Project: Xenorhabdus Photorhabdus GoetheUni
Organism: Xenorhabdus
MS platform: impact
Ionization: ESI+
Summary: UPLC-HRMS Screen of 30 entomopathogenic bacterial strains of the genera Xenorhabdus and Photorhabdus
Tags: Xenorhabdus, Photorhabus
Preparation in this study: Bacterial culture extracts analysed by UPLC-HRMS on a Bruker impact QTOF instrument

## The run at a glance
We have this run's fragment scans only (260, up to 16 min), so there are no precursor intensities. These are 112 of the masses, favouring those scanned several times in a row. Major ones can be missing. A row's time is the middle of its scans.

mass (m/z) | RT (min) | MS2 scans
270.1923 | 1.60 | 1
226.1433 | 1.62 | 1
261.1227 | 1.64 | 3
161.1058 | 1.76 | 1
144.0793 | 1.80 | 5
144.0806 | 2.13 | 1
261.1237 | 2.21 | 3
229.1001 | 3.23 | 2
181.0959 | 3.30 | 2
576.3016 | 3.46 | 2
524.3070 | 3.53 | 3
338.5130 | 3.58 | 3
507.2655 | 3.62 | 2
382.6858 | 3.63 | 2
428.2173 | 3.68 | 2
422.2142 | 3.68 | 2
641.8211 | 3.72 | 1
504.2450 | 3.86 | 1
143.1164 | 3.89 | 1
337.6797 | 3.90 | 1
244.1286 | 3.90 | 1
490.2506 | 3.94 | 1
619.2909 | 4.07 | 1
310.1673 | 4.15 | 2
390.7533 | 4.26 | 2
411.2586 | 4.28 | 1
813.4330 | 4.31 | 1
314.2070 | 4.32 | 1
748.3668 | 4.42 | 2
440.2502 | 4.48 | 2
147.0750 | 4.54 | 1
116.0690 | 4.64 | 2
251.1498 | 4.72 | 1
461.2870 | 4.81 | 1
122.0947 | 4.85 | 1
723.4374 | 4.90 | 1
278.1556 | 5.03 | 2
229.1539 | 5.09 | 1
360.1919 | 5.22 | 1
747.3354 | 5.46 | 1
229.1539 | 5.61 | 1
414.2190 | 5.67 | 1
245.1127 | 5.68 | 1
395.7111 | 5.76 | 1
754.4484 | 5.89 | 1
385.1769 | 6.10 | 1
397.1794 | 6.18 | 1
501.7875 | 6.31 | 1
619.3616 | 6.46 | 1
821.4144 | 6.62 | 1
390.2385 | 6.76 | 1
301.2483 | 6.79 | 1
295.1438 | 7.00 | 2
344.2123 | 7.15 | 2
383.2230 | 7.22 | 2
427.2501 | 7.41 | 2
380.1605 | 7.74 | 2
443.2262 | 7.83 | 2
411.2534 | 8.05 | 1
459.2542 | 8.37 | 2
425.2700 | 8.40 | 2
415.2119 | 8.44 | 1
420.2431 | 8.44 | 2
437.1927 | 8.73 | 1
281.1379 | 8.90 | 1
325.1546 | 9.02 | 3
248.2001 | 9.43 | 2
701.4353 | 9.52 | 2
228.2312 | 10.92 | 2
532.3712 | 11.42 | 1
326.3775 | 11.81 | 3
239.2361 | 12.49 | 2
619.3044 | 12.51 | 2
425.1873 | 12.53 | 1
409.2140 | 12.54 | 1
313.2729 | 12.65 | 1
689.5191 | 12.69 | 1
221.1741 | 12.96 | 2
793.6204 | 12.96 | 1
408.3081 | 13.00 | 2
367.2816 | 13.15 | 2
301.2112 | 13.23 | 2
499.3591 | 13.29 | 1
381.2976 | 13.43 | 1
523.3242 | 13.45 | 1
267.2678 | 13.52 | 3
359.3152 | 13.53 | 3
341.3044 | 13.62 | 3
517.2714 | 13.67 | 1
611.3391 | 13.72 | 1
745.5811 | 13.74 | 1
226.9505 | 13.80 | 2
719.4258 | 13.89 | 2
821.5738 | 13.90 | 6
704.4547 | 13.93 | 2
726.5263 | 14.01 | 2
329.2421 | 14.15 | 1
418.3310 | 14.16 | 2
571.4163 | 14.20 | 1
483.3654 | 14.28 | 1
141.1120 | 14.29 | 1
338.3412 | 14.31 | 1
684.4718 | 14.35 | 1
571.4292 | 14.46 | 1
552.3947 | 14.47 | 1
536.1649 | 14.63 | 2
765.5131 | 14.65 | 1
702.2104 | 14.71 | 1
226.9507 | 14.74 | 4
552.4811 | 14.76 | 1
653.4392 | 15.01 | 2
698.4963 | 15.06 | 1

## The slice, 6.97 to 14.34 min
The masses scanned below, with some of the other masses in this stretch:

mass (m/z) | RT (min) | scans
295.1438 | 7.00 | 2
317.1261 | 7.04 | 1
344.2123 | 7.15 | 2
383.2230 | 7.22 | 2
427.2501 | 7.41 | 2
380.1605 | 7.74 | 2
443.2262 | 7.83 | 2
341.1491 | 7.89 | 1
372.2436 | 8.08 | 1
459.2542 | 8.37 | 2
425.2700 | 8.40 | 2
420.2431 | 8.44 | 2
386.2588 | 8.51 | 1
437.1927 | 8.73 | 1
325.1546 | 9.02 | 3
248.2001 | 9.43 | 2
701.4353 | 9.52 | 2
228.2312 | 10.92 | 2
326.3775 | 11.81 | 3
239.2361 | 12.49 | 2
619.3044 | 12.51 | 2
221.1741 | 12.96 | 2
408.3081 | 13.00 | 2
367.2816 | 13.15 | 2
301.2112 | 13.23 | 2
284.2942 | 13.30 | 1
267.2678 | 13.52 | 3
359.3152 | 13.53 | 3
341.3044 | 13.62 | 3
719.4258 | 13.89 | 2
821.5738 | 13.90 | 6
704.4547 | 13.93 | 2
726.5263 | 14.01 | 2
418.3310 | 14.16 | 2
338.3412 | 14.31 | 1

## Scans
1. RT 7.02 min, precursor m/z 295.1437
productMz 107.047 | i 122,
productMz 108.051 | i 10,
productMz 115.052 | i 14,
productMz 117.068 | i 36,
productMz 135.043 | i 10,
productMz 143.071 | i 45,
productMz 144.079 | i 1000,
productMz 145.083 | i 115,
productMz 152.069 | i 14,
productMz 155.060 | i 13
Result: C18H19N2O2+; most likely C18H18N2O2 as [M+H]+. No structure assigned. Confidence 0.95.
Peak assignments:
  107.047 C7H7O+ loss of C11H12N2O
  144.079 C10H10N+ loss of C8H9NO2
Structure candidates for C18H18N2O2 [M+H]+, most likely first:
  O=C(Cc1ccccc1O)NCCc1c[nH]c2ccccc12 (in silico) (18%)
  none of these (82%)

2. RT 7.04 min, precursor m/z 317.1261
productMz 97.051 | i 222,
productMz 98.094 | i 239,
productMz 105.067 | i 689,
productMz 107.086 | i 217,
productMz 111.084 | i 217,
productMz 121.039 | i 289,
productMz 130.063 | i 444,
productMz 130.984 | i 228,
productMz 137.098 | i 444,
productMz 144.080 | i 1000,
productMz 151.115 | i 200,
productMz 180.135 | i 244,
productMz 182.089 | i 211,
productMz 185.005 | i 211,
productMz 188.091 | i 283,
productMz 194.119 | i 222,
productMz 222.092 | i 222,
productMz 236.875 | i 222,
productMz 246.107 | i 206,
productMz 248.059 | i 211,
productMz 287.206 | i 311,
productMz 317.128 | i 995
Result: Appears at about the same time as scan 1, and the two masses fit one molecule, C18H18N2O2, as [M+H]+ there and [M+Na]+ here. From this scan alone: Small ions: 144.080 C10H10N+, 107.086 C8H11+, 98.094 C6H12N+. Formula: undetermined. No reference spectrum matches.

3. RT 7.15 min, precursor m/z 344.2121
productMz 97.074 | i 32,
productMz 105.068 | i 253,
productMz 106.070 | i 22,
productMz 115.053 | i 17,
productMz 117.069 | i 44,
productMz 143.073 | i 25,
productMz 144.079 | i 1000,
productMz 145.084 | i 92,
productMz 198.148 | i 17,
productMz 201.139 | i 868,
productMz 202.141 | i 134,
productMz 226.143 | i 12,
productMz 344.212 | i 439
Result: [M]+ of C23H26N3; best candidate, uncertain: Cc1c(C)[n+](CCc2c[nH]c3ccccc23)cn1CCc1ccccc1. Confidence 0.56.
Peak assignments:
  105.068 C8H9+
  117.069 C9H9+
  144.079 C10H10N+
  201.139 C13H17N2+ loss of C10H9N
  344.212 C23H26N3+ (precursor)
Structure candidates for C23H26N3 [M]+, most likely first:
  Cc1c(C)[n+](CCc2c[nH]c3ccccc23)cn1CCc1ccccc1 (56%)
  none of these (44%)

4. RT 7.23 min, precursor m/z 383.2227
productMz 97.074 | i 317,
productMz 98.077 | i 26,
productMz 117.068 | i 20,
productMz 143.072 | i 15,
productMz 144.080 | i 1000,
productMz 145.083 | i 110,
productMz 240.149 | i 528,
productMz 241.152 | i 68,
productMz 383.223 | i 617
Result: Ion formula probably C25H27N4+. Confidence 0.81.
Peak assignments:
  97.074 C5H9N2+
  144.080 C10H10N+
  240.149 C15H18N3+ loss of C10H9N
  383.223 C25H27N4+ (precursor)

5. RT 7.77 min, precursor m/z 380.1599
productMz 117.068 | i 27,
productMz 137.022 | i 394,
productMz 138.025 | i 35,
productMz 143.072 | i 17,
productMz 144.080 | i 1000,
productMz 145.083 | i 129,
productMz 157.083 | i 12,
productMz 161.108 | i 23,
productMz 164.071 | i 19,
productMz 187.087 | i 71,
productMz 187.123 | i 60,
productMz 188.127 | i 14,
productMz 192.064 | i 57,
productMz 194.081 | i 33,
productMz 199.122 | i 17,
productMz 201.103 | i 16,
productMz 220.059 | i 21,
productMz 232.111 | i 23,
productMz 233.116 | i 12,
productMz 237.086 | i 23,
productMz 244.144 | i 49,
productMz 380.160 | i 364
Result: C21H22N3O4+; most likely C21H21N3O4 as [M+H]+. No structure assigned. Confidence 0.86.
Peak assignments:
  137.022 C7H5O3+
  144.080 C10H10N+
  187.087 C11H11N2O+ loss of C10H11NO3
  187.123 C12H15N2+ loss of C9H7NO4
  192.064 C10H10NO3+ loss of C11H12N2O
  244.144 C14H18N3O+ loss of C7H4O3
  380.160 C21H22N3O4+ (precursor)
Structure candidates for C21H21N3O4 [M+H]+, most likely first:
  CC1OC(c2cccc(O)c2O)=NC1C(=O)NCCc1c[nH]c2ccccc12 (in silico) (13%)
  none of these (87%)

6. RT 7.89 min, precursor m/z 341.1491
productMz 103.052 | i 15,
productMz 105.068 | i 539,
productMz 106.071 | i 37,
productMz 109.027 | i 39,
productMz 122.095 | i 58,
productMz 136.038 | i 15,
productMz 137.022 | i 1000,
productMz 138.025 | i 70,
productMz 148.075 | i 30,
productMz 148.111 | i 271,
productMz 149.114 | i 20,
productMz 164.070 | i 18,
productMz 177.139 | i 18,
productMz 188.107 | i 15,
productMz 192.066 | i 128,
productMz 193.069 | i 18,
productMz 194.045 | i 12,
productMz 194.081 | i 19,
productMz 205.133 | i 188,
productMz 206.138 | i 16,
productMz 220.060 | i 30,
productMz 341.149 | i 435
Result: C19H21N2O4+; most likely C19H20N2O4 as [M+H]+. No structure assigned. Confidence 0.95.
Peak assignments:
  105.068 C8H9+
  122.095 C8H12N+
  137.022 C7H5O3+
  148.111 C10H14N+ loss of C9H7NO4
  192.066 C10H10NO3+ loss of C9H11NO
  205.133 C12H17N2O+ loss of C7H4O3
  341.149 C19H21N2O4+ (precursor)

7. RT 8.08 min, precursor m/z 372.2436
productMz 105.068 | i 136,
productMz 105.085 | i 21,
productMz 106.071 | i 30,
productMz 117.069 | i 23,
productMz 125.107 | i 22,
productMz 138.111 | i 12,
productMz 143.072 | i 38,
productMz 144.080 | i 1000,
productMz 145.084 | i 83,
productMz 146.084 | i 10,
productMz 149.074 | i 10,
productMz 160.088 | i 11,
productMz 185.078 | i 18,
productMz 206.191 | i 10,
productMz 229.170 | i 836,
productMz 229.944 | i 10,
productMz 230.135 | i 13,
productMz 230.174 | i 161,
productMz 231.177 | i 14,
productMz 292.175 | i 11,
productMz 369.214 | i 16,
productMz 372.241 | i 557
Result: Ion formula probably C25H30N3+. Confidence 0.80.
Peak assignments:
  105.068 C8H9+
  144.080 C10H10N+
  229.170 C15H21N2+ loss of C10H9N
  372.241 C25H30N3+ (precursor)

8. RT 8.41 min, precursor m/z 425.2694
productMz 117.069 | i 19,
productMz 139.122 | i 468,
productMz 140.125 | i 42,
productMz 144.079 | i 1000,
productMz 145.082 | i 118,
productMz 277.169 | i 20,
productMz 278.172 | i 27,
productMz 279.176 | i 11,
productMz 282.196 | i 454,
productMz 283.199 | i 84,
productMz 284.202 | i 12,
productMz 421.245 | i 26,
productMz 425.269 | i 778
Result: Ion formula C28H33N4+; adduct and structure open. Confidence 0.90.
Peak assignments:
  139.122 C8H15N2+
  144.079 C10H10N+
  282.196 C18H24N3+ loss of C10H9N
  425.269 C28H33N4+ (precursor)
Structure candidates for C28H33N4 [M]+, most likely first:
  CCCc1n(CCc2c[nH]c3ccccc23)c(C)c(C)[n+]1CCc1c[nH]c2ccccc12 (20%)
  none of these (80%)

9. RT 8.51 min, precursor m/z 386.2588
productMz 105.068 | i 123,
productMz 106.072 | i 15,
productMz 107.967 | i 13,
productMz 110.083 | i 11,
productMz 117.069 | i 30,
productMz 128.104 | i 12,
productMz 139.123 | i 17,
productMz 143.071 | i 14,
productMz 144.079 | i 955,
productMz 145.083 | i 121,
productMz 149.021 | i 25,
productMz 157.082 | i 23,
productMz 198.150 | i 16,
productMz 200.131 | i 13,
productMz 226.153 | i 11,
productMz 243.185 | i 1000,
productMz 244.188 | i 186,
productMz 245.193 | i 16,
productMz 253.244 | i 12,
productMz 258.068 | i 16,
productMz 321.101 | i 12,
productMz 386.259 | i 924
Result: C26H32N3+; most likely C26H31N3 as [M+H]+. No structure assigned. Confidence 0.71.
Peak assignments:
  105.068 C8H9+
  144.079 C10H10N+
  243.185 C16H23N2+ loss of C10H9N
  386.259 C26H32N3+ (precursor)

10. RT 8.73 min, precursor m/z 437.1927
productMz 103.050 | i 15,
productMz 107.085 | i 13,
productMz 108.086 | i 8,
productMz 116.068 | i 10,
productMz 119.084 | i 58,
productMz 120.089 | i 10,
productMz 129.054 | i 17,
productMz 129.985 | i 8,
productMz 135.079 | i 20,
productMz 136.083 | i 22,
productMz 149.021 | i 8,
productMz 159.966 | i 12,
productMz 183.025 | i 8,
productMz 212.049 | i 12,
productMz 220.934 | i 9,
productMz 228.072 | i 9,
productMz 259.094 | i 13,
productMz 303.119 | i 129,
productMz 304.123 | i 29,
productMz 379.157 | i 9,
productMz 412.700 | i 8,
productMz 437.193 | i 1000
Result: [M+Na]+ of C24H30O6; a weak lead is Dimethyldibenzylidene sorbitol, Cc1ccc(C2OC3COC(c4ccc(C)c(C)c4)OC3C(C(O)CO)O2)cc1C or something close to it. This scan alone may not settle the call. Confidence 0.51.
Peak assignments:
  107.085 C8H11+
  129.054 C6H9O3+
  183.025 C6H8NaO5+
  437.193 C24H30NaO6+ (precursor)
Structure candidates for C24H30O6 [M+Na]+, most likely first:
  Dimethyldibenzylidene sorbitol, Cc1ccc(C2OC3COC(c4ccc(C)c(C)c4)OC3C(C(O)CO)O2)cc1C (16%)
  CCc1ccc(C2OC3COC(c4ccc(CC)cc4)OC3C(C(O)CO)O2)cc1 (15%)
  Cc1cc(C)cc(C2OC3COC(c4cc(C)cc(C)c4)OC3C(C(O)CO)O2)c1 (3%)
  none of these (66%)

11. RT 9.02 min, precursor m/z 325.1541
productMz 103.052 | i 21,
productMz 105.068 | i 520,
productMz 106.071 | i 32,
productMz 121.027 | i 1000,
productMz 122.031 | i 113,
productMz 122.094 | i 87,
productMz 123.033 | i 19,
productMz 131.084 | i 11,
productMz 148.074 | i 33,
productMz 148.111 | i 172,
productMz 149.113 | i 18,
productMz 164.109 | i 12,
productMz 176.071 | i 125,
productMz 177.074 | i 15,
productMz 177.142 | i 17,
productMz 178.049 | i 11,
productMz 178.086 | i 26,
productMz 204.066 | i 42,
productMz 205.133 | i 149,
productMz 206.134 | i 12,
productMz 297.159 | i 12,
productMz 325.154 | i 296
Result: C19H21N2O3+; most likely C19H20N2O3 as [M+H]+. No structure assigned. Confidence 0.95.
Peak assignments:
  105.068 C8H9+
  121.027 C7H5O2+
  122.094 C8H12N+
  148.111 C10H14N+ loss of C9H7NO3
  176.071 C10H10NO2+ loss of C9H11NO
  205.133 C12H17N2O+ loss of C7H4O2
  325.154 C19H21N2O3+ (precursor)
Structure candidates for C19H20N2O3 [M+H]+, most likely first:
  CC1OC(c2ccccc2O)=NC1C(=O)NCCc1ccccc1 (50%)
  none of these (50%)

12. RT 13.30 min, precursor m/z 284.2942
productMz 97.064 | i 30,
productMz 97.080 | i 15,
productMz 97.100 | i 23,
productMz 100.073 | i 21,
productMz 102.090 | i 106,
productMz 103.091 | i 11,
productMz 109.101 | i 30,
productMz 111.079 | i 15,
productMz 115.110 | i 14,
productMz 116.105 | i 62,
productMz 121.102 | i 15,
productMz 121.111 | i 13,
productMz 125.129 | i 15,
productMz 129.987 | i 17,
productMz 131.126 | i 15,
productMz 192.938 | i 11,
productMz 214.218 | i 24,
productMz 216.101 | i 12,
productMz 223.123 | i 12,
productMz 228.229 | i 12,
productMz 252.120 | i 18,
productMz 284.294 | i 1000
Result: Ion formula C18H38NO+; adduct and structure open. Confidence 0.96.
Peak assignments:
  97.064 C6H9O+
  97.100 C7H13+ loss of C11H25NO
  100.073 C5H10NO+ loss of C13H28
  102.090 C5H12NO+ loss of C13H26
  109.101 C8H13+
  111.079 C7H11O+
  115.110 C7H15O+ loss of C11H23N
  116.105 C6H14NO+ loss of C12H24
  228.229 C14H30NO+ loss of C4H8
  284.294 C18H38NO+ (precursor)

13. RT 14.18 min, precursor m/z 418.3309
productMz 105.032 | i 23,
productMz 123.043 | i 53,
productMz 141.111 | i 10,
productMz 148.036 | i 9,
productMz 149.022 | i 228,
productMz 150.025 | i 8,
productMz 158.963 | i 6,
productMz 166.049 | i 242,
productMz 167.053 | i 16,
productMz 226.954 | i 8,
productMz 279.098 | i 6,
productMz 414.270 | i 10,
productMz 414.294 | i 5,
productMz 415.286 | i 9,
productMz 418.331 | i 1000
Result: C26H44NO3+; most likely C26H43NO3 as [M+H]+. No structure assigned. Confidence 0.99.
Peak assignments:
  105.032 C7H5O+
  123.043 C7H7O2+
  149.022 C8H5O3+
  166.049 C8H8NO3+
  418.331 C26H44NO3+ (precursor)
Structure candidates for C26H43NO3 [M+H]+, most likely first:
  4-(octadecylcarbamoyl)benzoic acid, CCCCCCCCCCCCCCCCCCNC(=O)c1ccc(C(=O)O)cc1 (41%)
  octadecyl 4-carbamoylbenzoate, CCCCCCCCCCCCCCCCCCOC(=O)c1ccc(C(N)=O)cc1 (33%)
  none of these (26%)

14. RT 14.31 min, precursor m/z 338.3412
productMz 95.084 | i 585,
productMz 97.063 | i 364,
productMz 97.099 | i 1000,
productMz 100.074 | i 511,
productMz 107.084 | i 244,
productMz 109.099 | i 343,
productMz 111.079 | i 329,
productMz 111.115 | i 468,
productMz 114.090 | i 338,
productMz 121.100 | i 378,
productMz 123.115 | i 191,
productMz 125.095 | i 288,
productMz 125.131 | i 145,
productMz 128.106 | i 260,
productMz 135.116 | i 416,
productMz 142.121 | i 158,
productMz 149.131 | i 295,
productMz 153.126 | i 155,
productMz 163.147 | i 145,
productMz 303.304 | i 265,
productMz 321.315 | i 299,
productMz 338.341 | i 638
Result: Ion formula C22H44NO+; adduct and structure open. Confidence 1.00. Likely class: Fatty Acyls.
Peak assignments:
  95.084 C7H11+
  97.063 C6H9O+
  97.099 C7H13+
  100.074 C5H10NO+
  107.084 C8H11+
  109.099 C8H13+
  111.079 C7H11O+
  111.115 C8H15+
  114.090 C6H12NO+
  121.100 C9H13+
  123.115 C9H15+
  125.095 C8H13O+
  125.131 C9H17+
  128.106 C7H14NO+
  135.116 C10H15+
  142.121 C8H16NO+ loss of C14H28
  149.131 C11H17+
  153.126 C10H17O+ loss of C12H27N
  163.147 C12H19+
  303.304 C22H39+ loss of H2O + NH3
  321.315 C22H41O+ loss of NH3
  338.341 C22H44NO+ (precursor)

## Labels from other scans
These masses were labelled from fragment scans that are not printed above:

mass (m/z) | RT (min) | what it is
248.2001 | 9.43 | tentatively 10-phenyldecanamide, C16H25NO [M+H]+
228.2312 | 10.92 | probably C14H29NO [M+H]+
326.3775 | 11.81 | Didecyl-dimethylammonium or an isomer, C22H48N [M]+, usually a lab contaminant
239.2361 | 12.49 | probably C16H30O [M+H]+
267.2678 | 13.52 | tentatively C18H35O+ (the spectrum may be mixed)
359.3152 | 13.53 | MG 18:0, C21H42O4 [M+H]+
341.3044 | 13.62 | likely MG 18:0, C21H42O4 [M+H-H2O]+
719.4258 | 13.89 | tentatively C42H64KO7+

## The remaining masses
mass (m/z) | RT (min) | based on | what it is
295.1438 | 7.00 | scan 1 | probably C18H18N2O2 [M+H]+
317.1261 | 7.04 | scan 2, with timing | probably [M+Na]+ of the molecule that gives 295.1438 (C18H18N2O2)
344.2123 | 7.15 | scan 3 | tentatively Cc1c(C)[n+](CCc2c[nH]c3ccccc23)cn1CCc1ccccc1, C23H26N3 [M]+
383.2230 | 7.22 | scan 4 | tentatively C25H27N4+
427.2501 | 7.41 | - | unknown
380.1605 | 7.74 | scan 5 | probably C21H21N3O4 [M+H]+
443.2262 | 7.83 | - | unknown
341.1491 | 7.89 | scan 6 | probably C19H20N2O4 [M+H]+
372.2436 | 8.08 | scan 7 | tentatively C25H30N3+
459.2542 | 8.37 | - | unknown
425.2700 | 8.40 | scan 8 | C28H33N4+
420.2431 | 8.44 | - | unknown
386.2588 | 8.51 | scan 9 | probably C26H31N3 [M+H]+
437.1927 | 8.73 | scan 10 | tentatively Dimethyldibenzylidene sorbitol or an isomer, C24H30O6 [M+Na]+
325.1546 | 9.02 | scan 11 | probably C19H20N2O3 [M+H]+
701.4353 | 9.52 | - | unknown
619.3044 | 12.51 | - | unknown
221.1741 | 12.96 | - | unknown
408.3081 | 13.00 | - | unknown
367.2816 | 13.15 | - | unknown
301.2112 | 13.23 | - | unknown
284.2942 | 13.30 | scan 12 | C18H38NO+
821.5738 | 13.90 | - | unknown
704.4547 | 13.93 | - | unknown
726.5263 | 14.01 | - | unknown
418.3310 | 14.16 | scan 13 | probably C26H43NO3 [M+H]+
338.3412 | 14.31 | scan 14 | C22H44NO+

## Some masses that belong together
- At 7.00 min, 2 masses probably come from one molecule, C18H18N2O2: 295.1438 [M+H]+ and 317.1261 [M+Na]+.